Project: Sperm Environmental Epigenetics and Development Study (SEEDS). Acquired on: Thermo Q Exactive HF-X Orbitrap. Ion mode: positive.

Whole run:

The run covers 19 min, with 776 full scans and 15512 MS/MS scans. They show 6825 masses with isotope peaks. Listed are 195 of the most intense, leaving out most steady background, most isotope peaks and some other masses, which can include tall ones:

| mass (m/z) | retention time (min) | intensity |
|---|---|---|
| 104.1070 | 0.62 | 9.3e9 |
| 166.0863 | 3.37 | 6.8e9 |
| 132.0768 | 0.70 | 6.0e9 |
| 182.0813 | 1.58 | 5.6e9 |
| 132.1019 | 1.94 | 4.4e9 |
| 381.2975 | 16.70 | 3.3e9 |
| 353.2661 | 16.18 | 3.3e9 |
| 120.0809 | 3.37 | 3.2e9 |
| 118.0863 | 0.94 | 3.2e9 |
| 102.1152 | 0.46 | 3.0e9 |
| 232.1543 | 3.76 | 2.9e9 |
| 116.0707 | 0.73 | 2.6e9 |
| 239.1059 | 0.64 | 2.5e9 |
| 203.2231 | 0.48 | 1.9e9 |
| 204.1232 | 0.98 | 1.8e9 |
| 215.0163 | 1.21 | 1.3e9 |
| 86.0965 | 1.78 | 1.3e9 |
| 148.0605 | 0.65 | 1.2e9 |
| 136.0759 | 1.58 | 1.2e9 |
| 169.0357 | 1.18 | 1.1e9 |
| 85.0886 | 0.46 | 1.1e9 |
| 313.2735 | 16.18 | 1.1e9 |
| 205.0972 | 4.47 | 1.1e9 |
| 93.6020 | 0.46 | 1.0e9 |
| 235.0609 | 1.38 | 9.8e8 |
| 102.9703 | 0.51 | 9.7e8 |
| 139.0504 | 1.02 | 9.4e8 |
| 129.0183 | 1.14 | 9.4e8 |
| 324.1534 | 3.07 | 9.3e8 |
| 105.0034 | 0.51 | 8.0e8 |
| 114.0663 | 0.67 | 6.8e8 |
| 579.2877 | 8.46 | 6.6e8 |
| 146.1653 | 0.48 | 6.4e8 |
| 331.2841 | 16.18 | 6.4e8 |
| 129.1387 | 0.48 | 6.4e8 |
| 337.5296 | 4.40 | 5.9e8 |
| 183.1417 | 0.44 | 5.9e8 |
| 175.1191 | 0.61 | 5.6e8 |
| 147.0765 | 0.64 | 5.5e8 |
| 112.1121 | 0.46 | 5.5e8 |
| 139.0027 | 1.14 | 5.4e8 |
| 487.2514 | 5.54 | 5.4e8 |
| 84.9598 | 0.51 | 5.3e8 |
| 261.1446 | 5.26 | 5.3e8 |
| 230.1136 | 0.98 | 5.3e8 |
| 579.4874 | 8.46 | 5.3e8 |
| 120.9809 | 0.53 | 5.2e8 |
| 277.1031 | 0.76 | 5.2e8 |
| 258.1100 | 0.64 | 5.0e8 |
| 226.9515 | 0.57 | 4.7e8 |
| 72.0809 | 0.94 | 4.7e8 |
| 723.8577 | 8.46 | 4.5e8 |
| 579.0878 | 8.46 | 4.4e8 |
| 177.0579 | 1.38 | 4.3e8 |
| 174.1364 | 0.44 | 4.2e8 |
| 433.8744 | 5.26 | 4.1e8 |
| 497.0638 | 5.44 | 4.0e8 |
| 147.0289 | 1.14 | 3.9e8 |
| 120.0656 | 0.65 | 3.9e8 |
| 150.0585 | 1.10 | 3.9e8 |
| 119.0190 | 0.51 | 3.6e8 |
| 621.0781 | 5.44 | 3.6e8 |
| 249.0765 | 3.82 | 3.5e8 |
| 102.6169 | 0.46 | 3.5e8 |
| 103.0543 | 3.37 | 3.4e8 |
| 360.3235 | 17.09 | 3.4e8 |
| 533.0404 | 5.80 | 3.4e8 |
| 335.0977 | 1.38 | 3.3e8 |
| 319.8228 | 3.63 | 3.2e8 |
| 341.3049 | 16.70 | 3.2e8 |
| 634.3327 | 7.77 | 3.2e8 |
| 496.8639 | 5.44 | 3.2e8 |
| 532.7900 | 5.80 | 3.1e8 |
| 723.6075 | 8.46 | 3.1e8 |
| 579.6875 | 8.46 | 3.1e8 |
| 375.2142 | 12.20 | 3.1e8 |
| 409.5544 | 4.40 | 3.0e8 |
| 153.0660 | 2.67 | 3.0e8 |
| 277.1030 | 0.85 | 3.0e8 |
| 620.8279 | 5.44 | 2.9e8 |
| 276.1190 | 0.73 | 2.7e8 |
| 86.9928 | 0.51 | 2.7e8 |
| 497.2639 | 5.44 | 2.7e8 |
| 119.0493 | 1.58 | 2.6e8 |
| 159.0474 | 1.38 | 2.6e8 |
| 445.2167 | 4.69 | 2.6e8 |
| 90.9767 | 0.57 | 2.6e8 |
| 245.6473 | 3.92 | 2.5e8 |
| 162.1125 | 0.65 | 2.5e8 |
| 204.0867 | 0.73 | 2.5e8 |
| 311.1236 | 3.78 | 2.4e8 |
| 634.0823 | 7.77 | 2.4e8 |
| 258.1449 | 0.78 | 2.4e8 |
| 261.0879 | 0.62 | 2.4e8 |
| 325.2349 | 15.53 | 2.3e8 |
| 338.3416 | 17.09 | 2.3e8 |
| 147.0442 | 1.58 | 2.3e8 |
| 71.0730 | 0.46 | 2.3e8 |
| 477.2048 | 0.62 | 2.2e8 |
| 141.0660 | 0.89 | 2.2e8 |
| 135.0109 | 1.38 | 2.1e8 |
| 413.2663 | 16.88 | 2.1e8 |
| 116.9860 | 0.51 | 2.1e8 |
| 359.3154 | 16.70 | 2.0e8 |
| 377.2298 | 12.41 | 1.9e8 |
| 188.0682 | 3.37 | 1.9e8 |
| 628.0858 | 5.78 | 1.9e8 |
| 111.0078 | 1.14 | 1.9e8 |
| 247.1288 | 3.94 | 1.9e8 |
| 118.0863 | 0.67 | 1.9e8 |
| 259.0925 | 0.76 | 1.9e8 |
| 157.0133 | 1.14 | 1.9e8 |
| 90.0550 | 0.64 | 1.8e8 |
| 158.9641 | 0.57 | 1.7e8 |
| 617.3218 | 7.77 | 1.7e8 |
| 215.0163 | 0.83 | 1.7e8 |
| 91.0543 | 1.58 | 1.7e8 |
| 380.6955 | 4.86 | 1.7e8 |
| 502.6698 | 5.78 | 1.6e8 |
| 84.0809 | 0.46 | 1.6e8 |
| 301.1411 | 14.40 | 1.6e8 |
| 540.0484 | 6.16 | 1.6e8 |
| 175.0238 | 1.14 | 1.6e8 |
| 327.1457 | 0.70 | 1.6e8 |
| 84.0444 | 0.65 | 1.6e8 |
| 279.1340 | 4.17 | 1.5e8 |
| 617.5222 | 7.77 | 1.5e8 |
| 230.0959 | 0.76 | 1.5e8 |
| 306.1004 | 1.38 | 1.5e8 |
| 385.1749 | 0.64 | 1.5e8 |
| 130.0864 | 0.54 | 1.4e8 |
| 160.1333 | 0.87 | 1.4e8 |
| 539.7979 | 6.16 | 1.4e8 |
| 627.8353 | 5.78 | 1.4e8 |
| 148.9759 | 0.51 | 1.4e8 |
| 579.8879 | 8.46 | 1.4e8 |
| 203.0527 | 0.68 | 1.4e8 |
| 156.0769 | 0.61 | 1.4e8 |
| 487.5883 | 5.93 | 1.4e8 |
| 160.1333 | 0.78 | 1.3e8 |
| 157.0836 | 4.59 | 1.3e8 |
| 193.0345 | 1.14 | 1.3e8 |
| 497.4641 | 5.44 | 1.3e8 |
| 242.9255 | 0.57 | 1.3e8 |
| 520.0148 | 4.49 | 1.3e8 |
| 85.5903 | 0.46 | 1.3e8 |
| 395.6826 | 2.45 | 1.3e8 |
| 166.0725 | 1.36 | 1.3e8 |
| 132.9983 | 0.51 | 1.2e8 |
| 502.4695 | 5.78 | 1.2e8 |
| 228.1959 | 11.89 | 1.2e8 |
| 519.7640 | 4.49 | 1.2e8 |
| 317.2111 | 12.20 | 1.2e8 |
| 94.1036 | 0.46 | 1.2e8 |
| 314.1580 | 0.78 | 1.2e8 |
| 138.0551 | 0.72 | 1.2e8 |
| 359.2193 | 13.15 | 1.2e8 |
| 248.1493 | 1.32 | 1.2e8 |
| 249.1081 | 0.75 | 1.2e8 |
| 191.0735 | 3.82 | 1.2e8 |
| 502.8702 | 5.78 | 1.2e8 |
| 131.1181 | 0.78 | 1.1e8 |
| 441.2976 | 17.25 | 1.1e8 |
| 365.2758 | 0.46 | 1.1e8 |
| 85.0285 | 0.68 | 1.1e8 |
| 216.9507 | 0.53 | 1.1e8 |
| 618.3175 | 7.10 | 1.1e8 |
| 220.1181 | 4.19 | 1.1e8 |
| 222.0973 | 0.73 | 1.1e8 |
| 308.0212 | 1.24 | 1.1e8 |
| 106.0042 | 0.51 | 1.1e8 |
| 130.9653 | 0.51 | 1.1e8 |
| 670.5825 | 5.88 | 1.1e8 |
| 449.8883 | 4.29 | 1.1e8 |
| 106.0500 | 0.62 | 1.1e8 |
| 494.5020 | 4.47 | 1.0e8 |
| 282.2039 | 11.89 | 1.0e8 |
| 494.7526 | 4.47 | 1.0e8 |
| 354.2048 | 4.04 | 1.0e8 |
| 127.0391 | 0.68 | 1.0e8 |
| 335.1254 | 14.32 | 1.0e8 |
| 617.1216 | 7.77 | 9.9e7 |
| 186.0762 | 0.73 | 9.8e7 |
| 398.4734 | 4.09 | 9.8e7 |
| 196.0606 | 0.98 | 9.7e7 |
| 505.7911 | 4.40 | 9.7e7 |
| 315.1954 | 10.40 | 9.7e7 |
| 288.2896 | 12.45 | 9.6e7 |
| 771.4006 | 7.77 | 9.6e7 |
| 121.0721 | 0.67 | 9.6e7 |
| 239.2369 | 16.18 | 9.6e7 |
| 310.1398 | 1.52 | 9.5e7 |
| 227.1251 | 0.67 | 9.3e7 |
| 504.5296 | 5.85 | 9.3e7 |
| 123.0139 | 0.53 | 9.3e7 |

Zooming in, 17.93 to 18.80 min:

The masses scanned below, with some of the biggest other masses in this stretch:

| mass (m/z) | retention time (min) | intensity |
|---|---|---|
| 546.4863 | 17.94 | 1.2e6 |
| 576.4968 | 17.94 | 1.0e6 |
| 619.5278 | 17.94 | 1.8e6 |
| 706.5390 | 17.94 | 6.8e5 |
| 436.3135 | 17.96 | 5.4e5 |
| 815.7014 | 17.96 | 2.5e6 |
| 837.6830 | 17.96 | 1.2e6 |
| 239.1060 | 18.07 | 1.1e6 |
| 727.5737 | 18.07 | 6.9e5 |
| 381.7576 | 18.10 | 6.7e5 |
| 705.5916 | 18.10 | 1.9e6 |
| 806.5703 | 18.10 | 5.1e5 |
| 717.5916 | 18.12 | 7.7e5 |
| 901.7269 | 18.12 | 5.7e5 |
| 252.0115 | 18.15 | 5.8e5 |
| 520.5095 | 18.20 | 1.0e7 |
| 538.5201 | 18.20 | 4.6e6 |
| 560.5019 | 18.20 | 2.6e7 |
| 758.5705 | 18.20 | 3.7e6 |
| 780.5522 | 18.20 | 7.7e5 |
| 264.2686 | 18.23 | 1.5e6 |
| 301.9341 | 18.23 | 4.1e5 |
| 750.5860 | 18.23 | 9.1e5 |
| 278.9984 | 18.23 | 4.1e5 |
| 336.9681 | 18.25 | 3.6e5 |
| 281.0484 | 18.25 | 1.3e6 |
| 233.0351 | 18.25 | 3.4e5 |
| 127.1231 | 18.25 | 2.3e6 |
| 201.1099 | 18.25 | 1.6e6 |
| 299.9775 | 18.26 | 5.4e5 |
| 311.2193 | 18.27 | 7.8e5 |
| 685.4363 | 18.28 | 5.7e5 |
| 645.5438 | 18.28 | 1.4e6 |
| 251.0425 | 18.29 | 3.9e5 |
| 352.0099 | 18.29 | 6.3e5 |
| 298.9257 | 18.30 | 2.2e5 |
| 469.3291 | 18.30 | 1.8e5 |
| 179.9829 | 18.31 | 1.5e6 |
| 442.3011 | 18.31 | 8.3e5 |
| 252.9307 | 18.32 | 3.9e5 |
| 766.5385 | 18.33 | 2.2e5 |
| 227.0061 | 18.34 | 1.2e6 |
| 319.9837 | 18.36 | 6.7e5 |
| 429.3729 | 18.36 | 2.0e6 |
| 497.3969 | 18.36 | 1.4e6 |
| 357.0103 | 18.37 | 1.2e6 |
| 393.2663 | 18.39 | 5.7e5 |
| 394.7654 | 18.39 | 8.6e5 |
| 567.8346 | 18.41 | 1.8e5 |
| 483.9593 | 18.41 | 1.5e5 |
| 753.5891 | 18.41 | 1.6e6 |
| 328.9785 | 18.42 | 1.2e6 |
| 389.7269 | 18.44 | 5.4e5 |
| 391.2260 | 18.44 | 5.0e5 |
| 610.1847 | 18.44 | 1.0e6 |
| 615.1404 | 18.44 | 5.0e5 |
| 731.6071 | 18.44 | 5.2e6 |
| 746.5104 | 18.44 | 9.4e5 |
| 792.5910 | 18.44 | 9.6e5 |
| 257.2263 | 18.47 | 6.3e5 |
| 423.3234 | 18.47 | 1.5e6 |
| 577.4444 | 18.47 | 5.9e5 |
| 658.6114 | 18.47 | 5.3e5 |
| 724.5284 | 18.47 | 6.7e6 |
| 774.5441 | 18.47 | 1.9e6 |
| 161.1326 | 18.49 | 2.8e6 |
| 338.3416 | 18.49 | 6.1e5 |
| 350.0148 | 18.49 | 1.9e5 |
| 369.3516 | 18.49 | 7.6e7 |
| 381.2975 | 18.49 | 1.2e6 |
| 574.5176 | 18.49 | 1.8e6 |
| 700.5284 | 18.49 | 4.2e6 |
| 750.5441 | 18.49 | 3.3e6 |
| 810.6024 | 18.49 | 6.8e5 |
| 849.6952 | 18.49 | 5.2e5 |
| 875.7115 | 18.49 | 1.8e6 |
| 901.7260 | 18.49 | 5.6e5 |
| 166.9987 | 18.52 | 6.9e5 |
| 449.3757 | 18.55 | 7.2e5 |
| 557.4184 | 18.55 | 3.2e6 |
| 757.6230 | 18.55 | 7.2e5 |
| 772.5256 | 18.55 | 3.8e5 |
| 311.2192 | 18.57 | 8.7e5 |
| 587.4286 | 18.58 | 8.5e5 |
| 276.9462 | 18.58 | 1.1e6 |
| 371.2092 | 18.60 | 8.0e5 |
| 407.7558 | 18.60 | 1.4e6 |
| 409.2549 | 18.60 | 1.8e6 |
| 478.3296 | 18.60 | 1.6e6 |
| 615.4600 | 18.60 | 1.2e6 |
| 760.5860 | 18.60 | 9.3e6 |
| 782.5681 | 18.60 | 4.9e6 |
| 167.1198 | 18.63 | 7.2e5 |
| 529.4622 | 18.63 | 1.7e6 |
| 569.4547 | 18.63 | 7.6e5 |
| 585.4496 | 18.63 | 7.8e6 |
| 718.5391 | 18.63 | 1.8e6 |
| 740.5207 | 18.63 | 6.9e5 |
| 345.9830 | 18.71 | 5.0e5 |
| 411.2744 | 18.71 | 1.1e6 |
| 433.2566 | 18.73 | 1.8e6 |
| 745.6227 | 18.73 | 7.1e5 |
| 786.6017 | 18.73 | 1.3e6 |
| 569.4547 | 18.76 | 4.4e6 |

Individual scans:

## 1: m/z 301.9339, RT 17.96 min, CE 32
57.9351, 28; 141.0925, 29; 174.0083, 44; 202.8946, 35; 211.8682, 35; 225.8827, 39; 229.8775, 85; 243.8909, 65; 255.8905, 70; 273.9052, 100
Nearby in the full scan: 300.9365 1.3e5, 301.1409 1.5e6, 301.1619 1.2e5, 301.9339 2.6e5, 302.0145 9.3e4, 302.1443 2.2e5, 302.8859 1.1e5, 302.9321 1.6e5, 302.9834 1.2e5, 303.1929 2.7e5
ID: Reads as inorganic or metal-containing ion. The spectrum may be mixed.

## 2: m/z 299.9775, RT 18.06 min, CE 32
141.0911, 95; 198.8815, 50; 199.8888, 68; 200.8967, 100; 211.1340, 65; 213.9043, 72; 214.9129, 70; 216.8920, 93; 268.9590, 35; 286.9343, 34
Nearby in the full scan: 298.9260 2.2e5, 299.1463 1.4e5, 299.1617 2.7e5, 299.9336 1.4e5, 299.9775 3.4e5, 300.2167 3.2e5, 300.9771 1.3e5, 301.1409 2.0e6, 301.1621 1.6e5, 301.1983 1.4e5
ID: Reads as inorganic or metal-containing ion. The spectrum may be mixed.

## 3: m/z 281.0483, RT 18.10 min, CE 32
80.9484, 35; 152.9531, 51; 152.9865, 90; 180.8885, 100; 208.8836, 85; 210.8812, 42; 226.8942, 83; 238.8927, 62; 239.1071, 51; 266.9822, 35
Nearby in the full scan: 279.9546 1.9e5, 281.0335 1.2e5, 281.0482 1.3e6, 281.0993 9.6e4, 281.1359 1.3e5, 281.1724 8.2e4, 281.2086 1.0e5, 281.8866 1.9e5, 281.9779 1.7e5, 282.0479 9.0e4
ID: Reads as inorganic or metal-containing ion.

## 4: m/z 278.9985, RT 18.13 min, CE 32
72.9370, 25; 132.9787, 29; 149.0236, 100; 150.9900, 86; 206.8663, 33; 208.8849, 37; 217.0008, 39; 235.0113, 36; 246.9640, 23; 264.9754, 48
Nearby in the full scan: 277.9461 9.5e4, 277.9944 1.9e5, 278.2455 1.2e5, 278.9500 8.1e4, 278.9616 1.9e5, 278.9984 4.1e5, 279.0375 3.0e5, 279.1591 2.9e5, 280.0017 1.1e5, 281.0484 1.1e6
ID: Reads as inorganic or metal-containing ion. The spectrum may be mixed.

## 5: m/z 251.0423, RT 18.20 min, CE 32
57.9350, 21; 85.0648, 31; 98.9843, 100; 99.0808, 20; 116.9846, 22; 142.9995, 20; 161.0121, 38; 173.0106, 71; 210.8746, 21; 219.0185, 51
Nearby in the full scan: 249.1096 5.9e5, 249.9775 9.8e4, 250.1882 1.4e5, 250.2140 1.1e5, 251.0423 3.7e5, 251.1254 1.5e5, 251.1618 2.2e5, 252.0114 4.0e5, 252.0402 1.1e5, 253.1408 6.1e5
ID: By mass alone: 99.0808 C6H11O+, 85.0648 C5H9O+. Formula: undetermined. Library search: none. The spectrum may be mixed.

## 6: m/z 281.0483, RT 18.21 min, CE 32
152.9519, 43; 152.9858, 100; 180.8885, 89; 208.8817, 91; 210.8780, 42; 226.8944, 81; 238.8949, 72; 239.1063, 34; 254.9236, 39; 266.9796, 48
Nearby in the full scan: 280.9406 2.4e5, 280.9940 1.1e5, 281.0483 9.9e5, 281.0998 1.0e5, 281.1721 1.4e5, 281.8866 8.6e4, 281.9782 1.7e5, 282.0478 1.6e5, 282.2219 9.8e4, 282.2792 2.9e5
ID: Reads as inorganic or metal-containing ion.

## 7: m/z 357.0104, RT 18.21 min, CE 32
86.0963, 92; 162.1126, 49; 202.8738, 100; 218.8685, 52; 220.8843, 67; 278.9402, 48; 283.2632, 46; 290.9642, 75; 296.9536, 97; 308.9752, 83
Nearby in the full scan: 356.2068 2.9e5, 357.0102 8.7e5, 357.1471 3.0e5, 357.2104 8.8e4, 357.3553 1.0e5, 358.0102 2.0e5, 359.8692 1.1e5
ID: Reads as inorganic or metal-containing ion.

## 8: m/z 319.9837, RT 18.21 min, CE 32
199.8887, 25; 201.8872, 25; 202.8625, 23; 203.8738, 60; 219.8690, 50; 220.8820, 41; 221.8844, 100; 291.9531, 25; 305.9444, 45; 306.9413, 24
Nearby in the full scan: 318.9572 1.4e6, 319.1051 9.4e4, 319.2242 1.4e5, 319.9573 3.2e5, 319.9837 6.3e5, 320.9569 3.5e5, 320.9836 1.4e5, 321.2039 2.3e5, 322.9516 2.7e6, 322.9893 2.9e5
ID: Reads as inorganic or metal-containing ion.

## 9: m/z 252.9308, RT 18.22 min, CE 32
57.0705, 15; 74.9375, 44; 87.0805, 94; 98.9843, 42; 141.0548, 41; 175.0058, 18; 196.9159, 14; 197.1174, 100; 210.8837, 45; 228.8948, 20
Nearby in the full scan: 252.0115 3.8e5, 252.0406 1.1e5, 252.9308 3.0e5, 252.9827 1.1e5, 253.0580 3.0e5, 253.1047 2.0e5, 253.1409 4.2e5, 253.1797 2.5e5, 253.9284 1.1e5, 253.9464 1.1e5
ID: Losses from the precursor: C3H6 to 210.8837. Formula: undetermined. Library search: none. The spectrum may be mixed.

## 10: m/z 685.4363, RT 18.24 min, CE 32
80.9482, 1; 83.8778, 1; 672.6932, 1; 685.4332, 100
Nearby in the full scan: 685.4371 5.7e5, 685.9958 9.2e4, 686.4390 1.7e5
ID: Ion formula C42H63NaO4P+; adduct and structure open. This ion alone may not settle the call.

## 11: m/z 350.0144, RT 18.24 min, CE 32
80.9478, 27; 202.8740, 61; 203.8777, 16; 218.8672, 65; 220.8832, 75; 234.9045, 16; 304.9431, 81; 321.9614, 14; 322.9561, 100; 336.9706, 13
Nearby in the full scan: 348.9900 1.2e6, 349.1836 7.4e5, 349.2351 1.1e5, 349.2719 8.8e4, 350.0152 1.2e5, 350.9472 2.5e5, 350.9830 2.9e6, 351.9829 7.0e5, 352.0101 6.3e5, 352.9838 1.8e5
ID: Reads as inorganic or metal-containing ion.

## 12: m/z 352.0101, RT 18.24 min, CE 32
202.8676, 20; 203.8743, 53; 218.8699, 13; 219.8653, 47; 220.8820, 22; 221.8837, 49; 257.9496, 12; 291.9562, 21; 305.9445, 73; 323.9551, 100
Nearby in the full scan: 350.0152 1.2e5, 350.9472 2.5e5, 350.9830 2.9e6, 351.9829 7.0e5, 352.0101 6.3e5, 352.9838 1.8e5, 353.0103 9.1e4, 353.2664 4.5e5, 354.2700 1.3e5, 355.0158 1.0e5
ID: Reads as inorganic or metal-containing ion. The spectrum may be mixed.

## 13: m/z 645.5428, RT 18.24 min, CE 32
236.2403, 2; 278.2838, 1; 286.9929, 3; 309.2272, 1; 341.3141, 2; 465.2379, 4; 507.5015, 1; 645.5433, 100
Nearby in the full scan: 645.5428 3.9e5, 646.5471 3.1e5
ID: Ion formula C39H74NaO5+; adduct and structure open. This scan alone may not settle the call.

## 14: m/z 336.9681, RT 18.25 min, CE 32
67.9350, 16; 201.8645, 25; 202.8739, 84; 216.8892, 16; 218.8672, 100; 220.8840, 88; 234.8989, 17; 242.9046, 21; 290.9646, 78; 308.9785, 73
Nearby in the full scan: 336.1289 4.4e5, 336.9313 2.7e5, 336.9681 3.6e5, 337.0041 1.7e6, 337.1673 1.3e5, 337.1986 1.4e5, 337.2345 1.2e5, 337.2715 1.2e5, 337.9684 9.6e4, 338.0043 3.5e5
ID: Reads as inorganic or metal-containing ion. The spectrum may be mixed.

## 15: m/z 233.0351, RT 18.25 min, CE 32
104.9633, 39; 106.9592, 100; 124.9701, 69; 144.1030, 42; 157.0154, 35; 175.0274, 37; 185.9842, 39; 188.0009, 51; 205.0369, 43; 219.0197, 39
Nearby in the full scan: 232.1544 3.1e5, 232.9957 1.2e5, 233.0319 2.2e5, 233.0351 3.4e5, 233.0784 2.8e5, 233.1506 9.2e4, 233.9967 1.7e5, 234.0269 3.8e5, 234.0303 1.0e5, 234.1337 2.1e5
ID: Formula: undetermined. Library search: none. The spectrum may be mixed.

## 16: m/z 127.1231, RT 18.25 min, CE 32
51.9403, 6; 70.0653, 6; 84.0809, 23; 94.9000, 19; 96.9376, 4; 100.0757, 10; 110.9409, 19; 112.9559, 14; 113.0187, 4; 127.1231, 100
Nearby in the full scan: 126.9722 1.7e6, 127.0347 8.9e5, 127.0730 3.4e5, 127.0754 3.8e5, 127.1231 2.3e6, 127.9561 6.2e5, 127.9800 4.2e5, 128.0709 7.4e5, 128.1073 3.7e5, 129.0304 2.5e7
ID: Ion formula C7H15N2+; adduct and structure open. This ion alone may not settle the call. The spectrum may be mixed.

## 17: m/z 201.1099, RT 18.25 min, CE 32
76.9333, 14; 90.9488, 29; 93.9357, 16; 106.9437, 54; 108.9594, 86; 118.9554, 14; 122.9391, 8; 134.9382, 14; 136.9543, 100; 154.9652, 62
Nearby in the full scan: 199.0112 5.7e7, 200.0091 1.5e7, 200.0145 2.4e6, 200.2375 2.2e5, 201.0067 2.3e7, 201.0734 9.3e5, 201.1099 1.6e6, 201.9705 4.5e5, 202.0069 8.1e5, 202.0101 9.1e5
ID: Reads as inorganic or metal-containing ion. The spectrum may be mixed.

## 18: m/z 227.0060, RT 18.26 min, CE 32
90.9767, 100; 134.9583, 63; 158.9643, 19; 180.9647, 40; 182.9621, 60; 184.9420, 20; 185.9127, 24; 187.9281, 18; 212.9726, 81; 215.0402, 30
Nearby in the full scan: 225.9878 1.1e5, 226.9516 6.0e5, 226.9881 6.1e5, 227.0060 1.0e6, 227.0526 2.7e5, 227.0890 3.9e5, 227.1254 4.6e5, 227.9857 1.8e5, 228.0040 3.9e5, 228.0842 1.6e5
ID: Reads as inorganic or metal-containing ion. The spectrum may be mixed.

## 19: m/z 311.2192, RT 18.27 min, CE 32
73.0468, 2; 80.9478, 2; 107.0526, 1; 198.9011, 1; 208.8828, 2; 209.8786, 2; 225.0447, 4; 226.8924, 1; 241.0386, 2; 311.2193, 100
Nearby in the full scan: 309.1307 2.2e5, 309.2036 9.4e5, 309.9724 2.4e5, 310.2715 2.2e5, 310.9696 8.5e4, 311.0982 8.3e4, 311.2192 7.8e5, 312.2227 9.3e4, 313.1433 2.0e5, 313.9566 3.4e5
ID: Probably not a sample metabolite as such: magnesium adduct ion, MgC18H32ONa+. This scan alone may not settle the call.

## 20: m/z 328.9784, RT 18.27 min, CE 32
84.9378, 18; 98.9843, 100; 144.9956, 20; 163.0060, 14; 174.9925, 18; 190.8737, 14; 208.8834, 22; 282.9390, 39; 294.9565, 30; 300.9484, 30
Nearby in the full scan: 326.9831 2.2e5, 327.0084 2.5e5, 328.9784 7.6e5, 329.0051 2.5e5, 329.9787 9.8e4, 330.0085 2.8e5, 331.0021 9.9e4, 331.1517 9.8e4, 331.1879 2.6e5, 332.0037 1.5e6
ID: Reads as inorganic or metal-containing ion.

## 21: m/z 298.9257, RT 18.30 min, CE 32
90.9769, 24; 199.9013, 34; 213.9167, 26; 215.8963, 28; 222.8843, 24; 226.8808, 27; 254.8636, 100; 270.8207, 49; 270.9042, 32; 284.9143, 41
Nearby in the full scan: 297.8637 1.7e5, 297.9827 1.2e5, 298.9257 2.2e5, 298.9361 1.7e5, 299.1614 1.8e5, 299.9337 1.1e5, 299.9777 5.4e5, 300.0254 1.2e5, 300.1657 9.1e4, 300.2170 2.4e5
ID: Reads as inorganic or metal-containing ion. The spectrum may be mixed.

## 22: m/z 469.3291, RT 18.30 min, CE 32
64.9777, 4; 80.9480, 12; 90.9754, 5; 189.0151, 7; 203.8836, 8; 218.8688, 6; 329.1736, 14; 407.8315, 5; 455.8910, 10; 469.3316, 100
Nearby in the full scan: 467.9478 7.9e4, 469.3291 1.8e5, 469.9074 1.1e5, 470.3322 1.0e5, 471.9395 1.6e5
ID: Tentative composition C28H46NaO4+.

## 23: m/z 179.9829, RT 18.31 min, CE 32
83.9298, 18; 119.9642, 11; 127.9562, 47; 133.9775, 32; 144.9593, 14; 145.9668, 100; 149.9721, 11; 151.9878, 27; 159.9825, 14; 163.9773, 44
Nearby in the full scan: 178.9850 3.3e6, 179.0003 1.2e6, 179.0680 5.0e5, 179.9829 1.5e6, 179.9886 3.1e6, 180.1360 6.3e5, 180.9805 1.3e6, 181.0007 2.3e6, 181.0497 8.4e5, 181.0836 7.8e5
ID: Reads as inorganic or metal-containing ion. The spectrum may be mixed.

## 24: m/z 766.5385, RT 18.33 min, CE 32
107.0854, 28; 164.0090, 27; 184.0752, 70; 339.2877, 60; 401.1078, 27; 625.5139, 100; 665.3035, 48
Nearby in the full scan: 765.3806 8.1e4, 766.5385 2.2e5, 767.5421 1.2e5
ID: Ion formula C43H77NO8P+; adduct and structure open.

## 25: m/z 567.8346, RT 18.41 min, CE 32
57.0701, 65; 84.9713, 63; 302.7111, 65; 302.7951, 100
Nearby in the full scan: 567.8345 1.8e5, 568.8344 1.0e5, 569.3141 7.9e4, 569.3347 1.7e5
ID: Reads as inorganic or metal-containing ion.

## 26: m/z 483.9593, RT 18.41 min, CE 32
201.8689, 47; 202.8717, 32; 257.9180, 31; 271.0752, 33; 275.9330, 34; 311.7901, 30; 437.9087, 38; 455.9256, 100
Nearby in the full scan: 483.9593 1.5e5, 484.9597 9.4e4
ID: Reads as inorganic or metal-containing ion.

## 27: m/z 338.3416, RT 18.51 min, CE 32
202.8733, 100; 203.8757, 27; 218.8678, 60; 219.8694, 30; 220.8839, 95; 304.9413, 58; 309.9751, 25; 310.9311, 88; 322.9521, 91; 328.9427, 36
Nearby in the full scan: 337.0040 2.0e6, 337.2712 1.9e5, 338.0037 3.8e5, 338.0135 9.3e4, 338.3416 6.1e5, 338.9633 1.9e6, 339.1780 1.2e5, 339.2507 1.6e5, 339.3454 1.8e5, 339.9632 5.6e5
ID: Tentative composition C22H44NO+. Much of the strong signal is not assigned to this ion. The spectrum may be mixed.

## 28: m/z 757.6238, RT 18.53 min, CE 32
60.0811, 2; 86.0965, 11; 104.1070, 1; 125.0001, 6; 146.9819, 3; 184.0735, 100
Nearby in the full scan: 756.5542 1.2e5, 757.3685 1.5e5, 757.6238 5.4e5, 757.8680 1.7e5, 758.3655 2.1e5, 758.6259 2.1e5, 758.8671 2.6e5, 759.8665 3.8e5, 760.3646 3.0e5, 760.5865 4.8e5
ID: Lipid SM 38:2;O2 (C43H85N2O6P, [M+H]+); chains and positions are not fixed.
Peaks:
- 184.0735 C5H15NO4P+
- 125.0001 C2H6O4P+
- 86.0965 C5H12N+

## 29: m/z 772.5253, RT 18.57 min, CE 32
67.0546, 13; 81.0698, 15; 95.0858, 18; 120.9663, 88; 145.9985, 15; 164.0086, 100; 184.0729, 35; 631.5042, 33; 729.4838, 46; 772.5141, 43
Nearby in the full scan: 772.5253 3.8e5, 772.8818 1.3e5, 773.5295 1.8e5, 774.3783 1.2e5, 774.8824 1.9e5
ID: Ion formula C43H76NNaO7P+; adduct and structure open. This ion alone may not settle the call.
Peaks:
- 729.4838 C41H71NaO7P+ (loss of C2H5N)
- 164.0086 C2H8NNaO4P+
- 145.9985 C2H6NNaO3P+
- 95.0858 C7H11+
- 81.0698 C6H9+
- 67.0546 C5H7+

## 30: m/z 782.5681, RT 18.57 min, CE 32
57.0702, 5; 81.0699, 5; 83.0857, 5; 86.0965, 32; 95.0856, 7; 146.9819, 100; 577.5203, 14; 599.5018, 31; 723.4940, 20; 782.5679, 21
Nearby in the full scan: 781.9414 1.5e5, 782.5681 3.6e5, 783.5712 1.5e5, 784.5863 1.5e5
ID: Ion formula C42H82NNaO8P+; adduct and structure open.
Peaks:
- 782.5679 C42H82NNaO8P+ precursor
- 723.4940 C39H73NaO8P+ (loss of C3H9N)
- 599.5018 C37H68NaO4+
- 577.5203 C37H69O4+
- 146.9819 C2H5NaO4P+
- 95.0856 C7H11+
- 86.0965 C5H12N+
- 83.0857 C6H11+
- 81.0699 C6H9+
- 57.0702 C4H9+

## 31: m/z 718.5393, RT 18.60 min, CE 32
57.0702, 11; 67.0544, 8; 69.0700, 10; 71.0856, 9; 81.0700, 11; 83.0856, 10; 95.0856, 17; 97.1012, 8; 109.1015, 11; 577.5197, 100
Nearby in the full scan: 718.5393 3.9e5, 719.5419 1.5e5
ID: Fragments are those of a phosphatidylethanolamine. Mass fits PE 34:1, C39H76NO8P, as [M+H]+. Sum composition; the individual chains are not resolved.
Peaks:
- 577.5197 C37H69O4+
- 109.1015 C8H13+
- 97.1012 C7H13+
- 95.0856 C7H11+
- 83.0856 C6H11+
- 81.0700 C6H9+
- 71.0856 C5H11+
- 69.0700 C5H9+
- 67.0544 C5H7+
- 57.0702 C4H9+

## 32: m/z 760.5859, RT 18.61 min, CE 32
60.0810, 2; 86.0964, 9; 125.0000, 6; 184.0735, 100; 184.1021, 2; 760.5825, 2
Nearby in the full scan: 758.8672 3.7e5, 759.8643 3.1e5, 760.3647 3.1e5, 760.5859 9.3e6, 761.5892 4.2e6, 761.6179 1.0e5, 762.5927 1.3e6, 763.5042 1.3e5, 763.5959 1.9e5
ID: PC 34:1, C42H82NO8P, [M+H]+; phosphatidylcholine by its class-specific fragments.
Peaks:
- 760.5825 C42H83NO8P+ precursor
- 184.0735 C5H15NO4P+
- 125.0000 C2H6O4P+
- 86.0964 C5H12N+

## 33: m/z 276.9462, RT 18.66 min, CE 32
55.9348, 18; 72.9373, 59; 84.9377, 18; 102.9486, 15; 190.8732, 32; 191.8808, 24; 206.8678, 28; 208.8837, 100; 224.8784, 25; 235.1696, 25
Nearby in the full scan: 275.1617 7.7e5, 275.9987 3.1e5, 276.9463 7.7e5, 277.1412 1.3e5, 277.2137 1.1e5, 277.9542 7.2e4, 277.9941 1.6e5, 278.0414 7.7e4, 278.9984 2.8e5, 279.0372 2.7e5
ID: Reads as inorganic or metal-containing ion.

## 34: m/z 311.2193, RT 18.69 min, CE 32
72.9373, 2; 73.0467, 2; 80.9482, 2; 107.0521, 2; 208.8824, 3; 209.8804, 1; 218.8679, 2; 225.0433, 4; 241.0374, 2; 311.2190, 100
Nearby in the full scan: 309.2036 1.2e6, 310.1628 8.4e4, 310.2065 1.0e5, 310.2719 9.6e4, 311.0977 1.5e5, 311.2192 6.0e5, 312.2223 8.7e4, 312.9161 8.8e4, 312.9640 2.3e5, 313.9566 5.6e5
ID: Probably not a sample metabolite as such: magnesium adduct ion, MgC18H32ONa+. This scan alone may not settle the call.

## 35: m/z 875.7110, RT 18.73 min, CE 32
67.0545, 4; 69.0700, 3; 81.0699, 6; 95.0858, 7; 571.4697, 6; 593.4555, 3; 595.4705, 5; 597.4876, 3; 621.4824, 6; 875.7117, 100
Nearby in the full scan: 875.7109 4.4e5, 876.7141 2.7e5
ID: C55H96NaO6+; most likely C55H96O6 as [M+Na]+. No structure assigned. This scan alone may not settle the call.
Peaks:
- 875.7117 C55H96NaO6+ precursor
- 595.4705 C37H64NaO4+
- 571.4697 C35H64NaO4+
- 95.0858 C7H11+
- 81.0699 C6H9+
- 69.0700 C5H9+
- 67.0545 C5H7+

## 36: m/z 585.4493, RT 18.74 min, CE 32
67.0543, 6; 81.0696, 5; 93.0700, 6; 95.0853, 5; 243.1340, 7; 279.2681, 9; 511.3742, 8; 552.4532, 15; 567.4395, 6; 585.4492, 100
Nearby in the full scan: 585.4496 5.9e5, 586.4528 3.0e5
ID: Losses from the precursor: H2O to 567.4395. By mass alone: 95.0853 C7H11+, 93.0700 C7H9+, 81.0696 C6H9+, 67.0543 C5H7+. Formula: undetermined. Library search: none.

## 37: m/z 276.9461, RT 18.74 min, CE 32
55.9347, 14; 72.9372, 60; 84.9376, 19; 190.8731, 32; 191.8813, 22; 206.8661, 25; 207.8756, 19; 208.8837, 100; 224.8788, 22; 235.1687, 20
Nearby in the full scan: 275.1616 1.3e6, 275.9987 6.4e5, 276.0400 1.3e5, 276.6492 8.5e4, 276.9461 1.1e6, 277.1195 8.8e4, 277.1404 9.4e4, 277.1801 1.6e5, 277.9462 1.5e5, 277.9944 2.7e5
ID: Reads as inorganic or metal-containing ion.

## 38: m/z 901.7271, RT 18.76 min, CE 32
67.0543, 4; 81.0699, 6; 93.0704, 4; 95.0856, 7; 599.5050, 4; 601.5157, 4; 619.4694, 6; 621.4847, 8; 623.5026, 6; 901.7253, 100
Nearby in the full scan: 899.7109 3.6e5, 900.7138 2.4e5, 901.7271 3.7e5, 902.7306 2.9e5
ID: Tentative composition C57H98NaO6+.
Peaks:
- 901.7253 C57H98NaO6+ precursor
- 621.4847 C39H66NaO4+
- 619.4694 C39H64NaO4+
- 601.5157 C37H70NaO4+
- 599.5050 C39H67O4+
- 95.0856 C7H11+
- 93.0704 C7H9+
- 81.0699 C6H9+
- 67.0543 C5H7+

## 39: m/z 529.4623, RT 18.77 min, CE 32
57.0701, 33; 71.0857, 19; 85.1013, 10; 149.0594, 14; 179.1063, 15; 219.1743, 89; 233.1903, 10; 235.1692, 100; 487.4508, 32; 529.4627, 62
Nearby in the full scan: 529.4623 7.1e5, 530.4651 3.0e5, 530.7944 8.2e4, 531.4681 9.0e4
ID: Tentative composition C35H61O3+.
Peaks:
- 529.4627 C35H61O3+ precursor
- 487.4508 C33H59O2+ (loss of C2H2O)
- 235.1692 C15H23O2+
- 233.1903 C16H25O+
- 219.1743 C15H23O+
- 179.1063 C11H15O2+
- 149.0594 C9H9O2+
- 85.1013 C6H13+
- 71.0857 C5H11+
- 57.0701 C4H9+

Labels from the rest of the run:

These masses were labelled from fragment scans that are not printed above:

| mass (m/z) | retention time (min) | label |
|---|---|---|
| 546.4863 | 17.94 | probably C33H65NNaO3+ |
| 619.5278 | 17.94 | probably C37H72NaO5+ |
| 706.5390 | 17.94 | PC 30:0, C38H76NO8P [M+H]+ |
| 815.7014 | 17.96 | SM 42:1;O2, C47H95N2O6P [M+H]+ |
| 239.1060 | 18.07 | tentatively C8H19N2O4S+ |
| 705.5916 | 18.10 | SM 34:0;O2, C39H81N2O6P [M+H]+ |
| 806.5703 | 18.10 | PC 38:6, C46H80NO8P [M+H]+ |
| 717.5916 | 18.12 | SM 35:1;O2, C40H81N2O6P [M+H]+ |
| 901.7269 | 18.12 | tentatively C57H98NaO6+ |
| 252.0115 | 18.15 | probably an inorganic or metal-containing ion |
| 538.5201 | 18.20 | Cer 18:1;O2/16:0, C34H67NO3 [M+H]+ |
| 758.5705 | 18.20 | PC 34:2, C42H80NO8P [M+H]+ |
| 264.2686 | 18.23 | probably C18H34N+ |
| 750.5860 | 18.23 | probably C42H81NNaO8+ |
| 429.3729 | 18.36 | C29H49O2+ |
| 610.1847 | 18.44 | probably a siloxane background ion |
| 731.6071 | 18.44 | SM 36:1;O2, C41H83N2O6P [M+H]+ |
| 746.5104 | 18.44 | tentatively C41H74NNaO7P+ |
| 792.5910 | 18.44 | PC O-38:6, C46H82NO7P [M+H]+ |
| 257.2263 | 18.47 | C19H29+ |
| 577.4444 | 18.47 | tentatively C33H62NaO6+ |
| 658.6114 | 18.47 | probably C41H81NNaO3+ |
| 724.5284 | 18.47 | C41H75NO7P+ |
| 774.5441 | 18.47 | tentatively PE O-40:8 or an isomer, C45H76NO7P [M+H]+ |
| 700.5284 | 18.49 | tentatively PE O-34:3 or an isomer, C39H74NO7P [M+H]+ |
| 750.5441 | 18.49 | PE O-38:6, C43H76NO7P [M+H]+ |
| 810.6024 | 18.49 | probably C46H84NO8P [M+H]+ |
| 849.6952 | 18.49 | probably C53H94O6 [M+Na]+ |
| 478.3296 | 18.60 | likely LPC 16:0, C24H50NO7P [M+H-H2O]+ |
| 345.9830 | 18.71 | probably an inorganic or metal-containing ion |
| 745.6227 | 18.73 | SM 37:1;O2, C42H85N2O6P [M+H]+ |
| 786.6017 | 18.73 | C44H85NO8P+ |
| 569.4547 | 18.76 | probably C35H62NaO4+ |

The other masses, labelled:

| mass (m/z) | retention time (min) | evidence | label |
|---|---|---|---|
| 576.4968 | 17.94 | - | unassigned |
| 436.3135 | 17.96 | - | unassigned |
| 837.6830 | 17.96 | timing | probably [M+Na]+ of the molecule that gives 815.7014 (SM 42:1;O2) |
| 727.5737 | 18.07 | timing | probably [M+Na]+ of the molecule that gives 705.5916 (SM 34:0;O2) |
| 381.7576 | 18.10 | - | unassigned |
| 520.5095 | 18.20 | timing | probably [M+H-H2O]+ of the molecule that gives 538.5201 (Cer 18:1;O2/16:0) |
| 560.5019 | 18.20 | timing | probably [M+Na]+ of the molecule that gives 538.5201 (Cer 18:1;O2/16:0) |
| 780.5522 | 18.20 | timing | probably [M+Na]+ of the molecule that gives 758.5705 (PC 34:2) |
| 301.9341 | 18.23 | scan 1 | probably an inorganic or metal-containing ion |
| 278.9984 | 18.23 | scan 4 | probably an inorganic or metal-containing ion |
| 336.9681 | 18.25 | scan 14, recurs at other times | probably an inorganic or metal-containing ion (perhaps background, or a peak's tail) |
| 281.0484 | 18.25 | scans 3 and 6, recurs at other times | probably an inorganic or metal-containing ion (perhaps background, or a peak's tail) |
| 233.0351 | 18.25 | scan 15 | unassigned |
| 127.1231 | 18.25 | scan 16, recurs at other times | probably C7H15N2+ (the spectrum may be mixed) (perhaps background, or a peak's tail) |
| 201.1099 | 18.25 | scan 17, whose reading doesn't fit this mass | unassigned |
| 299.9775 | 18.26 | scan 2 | probably an inorganic or metal-containing ion |
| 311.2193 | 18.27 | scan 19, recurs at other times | probably a magnesium adduct ion (perhaps background, or a peak's tail) |
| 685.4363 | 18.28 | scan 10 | probably C42H63NaO4P+ |
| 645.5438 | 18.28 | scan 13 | probably C39H74NaO5+ |
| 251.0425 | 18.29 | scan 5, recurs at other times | unassigned (perhaps background, or a peak's tail) |
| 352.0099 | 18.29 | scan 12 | probably an inorganic or metal-containing ion |
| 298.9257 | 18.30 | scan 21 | probably an inorganic or metal-containing ion |
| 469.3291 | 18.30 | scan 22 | tentatively C28H46NaO4+ |
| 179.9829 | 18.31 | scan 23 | probably an inorganic or metal-containing ion |
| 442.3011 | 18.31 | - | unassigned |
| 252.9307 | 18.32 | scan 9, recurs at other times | unassigned (perhaps background, or a peak's tail) |
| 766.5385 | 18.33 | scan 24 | probably C43H77NO8P+ |
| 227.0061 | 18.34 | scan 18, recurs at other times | probably an inorganic or metal-containing ion (perhaps background, or a peak's tail) |
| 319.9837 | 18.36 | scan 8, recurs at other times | probably an inorganic or metal-containing ion (perhaps background, or a peak's tail) |
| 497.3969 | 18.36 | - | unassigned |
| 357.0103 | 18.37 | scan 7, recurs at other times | probably an inorganic or metal-containing ion (perhaps background, or a peak's tail) |
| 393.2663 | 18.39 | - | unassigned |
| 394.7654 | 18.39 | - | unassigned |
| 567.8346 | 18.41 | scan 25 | probably an inorganic or metal-containing ion |
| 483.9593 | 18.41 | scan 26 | probably an inorganic or metal-containing ion |
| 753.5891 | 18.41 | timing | probably [M+Na]+ of the molecule that gives 731.6071 (SM 36:1;O2) |
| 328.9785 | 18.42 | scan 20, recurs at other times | probably an inorganic or metal-containing ion (perhaps background, or a peak's tail) |
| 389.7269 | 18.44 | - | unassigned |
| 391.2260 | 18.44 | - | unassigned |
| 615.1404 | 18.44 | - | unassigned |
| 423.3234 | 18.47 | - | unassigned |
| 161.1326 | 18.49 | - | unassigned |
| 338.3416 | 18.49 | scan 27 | tentatively C22H44NO+ (the spectrum may be mixed) |
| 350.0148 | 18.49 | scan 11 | probably an inorganic or metal-containing ion |
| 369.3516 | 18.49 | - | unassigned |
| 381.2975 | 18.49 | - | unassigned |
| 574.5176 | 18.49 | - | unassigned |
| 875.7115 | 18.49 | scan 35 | probably C55H96O6 [M+Na]+ |
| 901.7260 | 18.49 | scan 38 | tentatively C57H98NaO6+ |
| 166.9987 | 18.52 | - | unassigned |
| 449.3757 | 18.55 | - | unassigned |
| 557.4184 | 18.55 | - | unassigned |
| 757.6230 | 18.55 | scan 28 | SM 38:2;O2, C43H85N2O6P [M+H]+ |
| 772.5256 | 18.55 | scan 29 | probably C43H76NNaO7P+ |
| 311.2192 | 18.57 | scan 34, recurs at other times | probably a magnesium adduct ion (perhaps background, or a peak's tail) |
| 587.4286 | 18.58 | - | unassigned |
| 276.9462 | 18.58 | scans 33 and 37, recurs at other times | probably an inorganic or metal-containing ion (perhaps background, or a peak's tail) |
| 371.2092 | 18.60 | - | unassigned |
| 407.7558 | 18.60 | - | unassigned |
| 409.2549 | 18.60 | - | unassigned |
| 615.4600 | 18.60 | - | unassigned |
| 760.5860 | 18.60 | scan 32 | PC 34:1, C42H82NO8P [M+H]+ |
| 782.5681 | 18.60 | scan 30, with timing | probably [M+Na]+ of the molecule that gives 760.5860 (PC 34:1) |
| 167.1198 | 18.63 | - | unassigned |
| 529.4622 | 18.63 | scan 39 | tentatively C35H61O3+ |
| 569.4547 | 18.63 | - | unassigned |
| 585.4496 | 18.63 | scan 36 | unassigned |
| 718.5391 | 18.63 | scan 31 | PE 34:1, C39H76NO8P [M+H]+ |
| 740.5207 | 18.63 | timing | probably [M+Na]+ of the molecule that gives 718.5391 (PE 34:1) |
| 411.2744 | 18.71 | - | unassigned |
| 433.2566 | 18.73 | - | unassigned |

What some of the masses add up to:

- At 17.96 min, 2 masses probably come from one molecule, SM 42:1;O2 (C47H95N2O6P): 815.7014 [M+H]+ and 837.6830 [M+Na]+.
- At 18.10 min, 2 masses probably come from one molecule, SM 34:0;O2 (C39H81N2O6P): 705.5916 [M+H]+ and 727.5737 [M+Na]+.
- At 18.20 min, 3 masses probably come from one molecule, Cer 18:1;O2/16:0 (C34H67NO3): 538.5201 [M+H]+, 560.5019 [M+Na]+ and 520.5095 [M+H-H2O]+.
- At 18.20 min, 2 masses probably come from one molecule, PC 34:2 (C42H80NO8P): 758.5705 [M+H]+ and 780.5522 [M+Na]+.
- At 18.44 min, 2 masses probably come from one molecule, SM 36:1;O2 (C41H83N2O6P): 731.6071 [M+H]+ and 753.5891 [M+Na]+.
- At 18.60 min, 2 masses probably come from one molecule, PC 34:1 (C42H82NO8P): 760.5860 [M+H]+ and 782.5681 [M+Na]+.
- At 18.63 min, 2 masses probably come from one molecule, PE 34:1 (C39H76NO8P): 718.5391 [M+H]+ and 740.5207 [M+Na]+.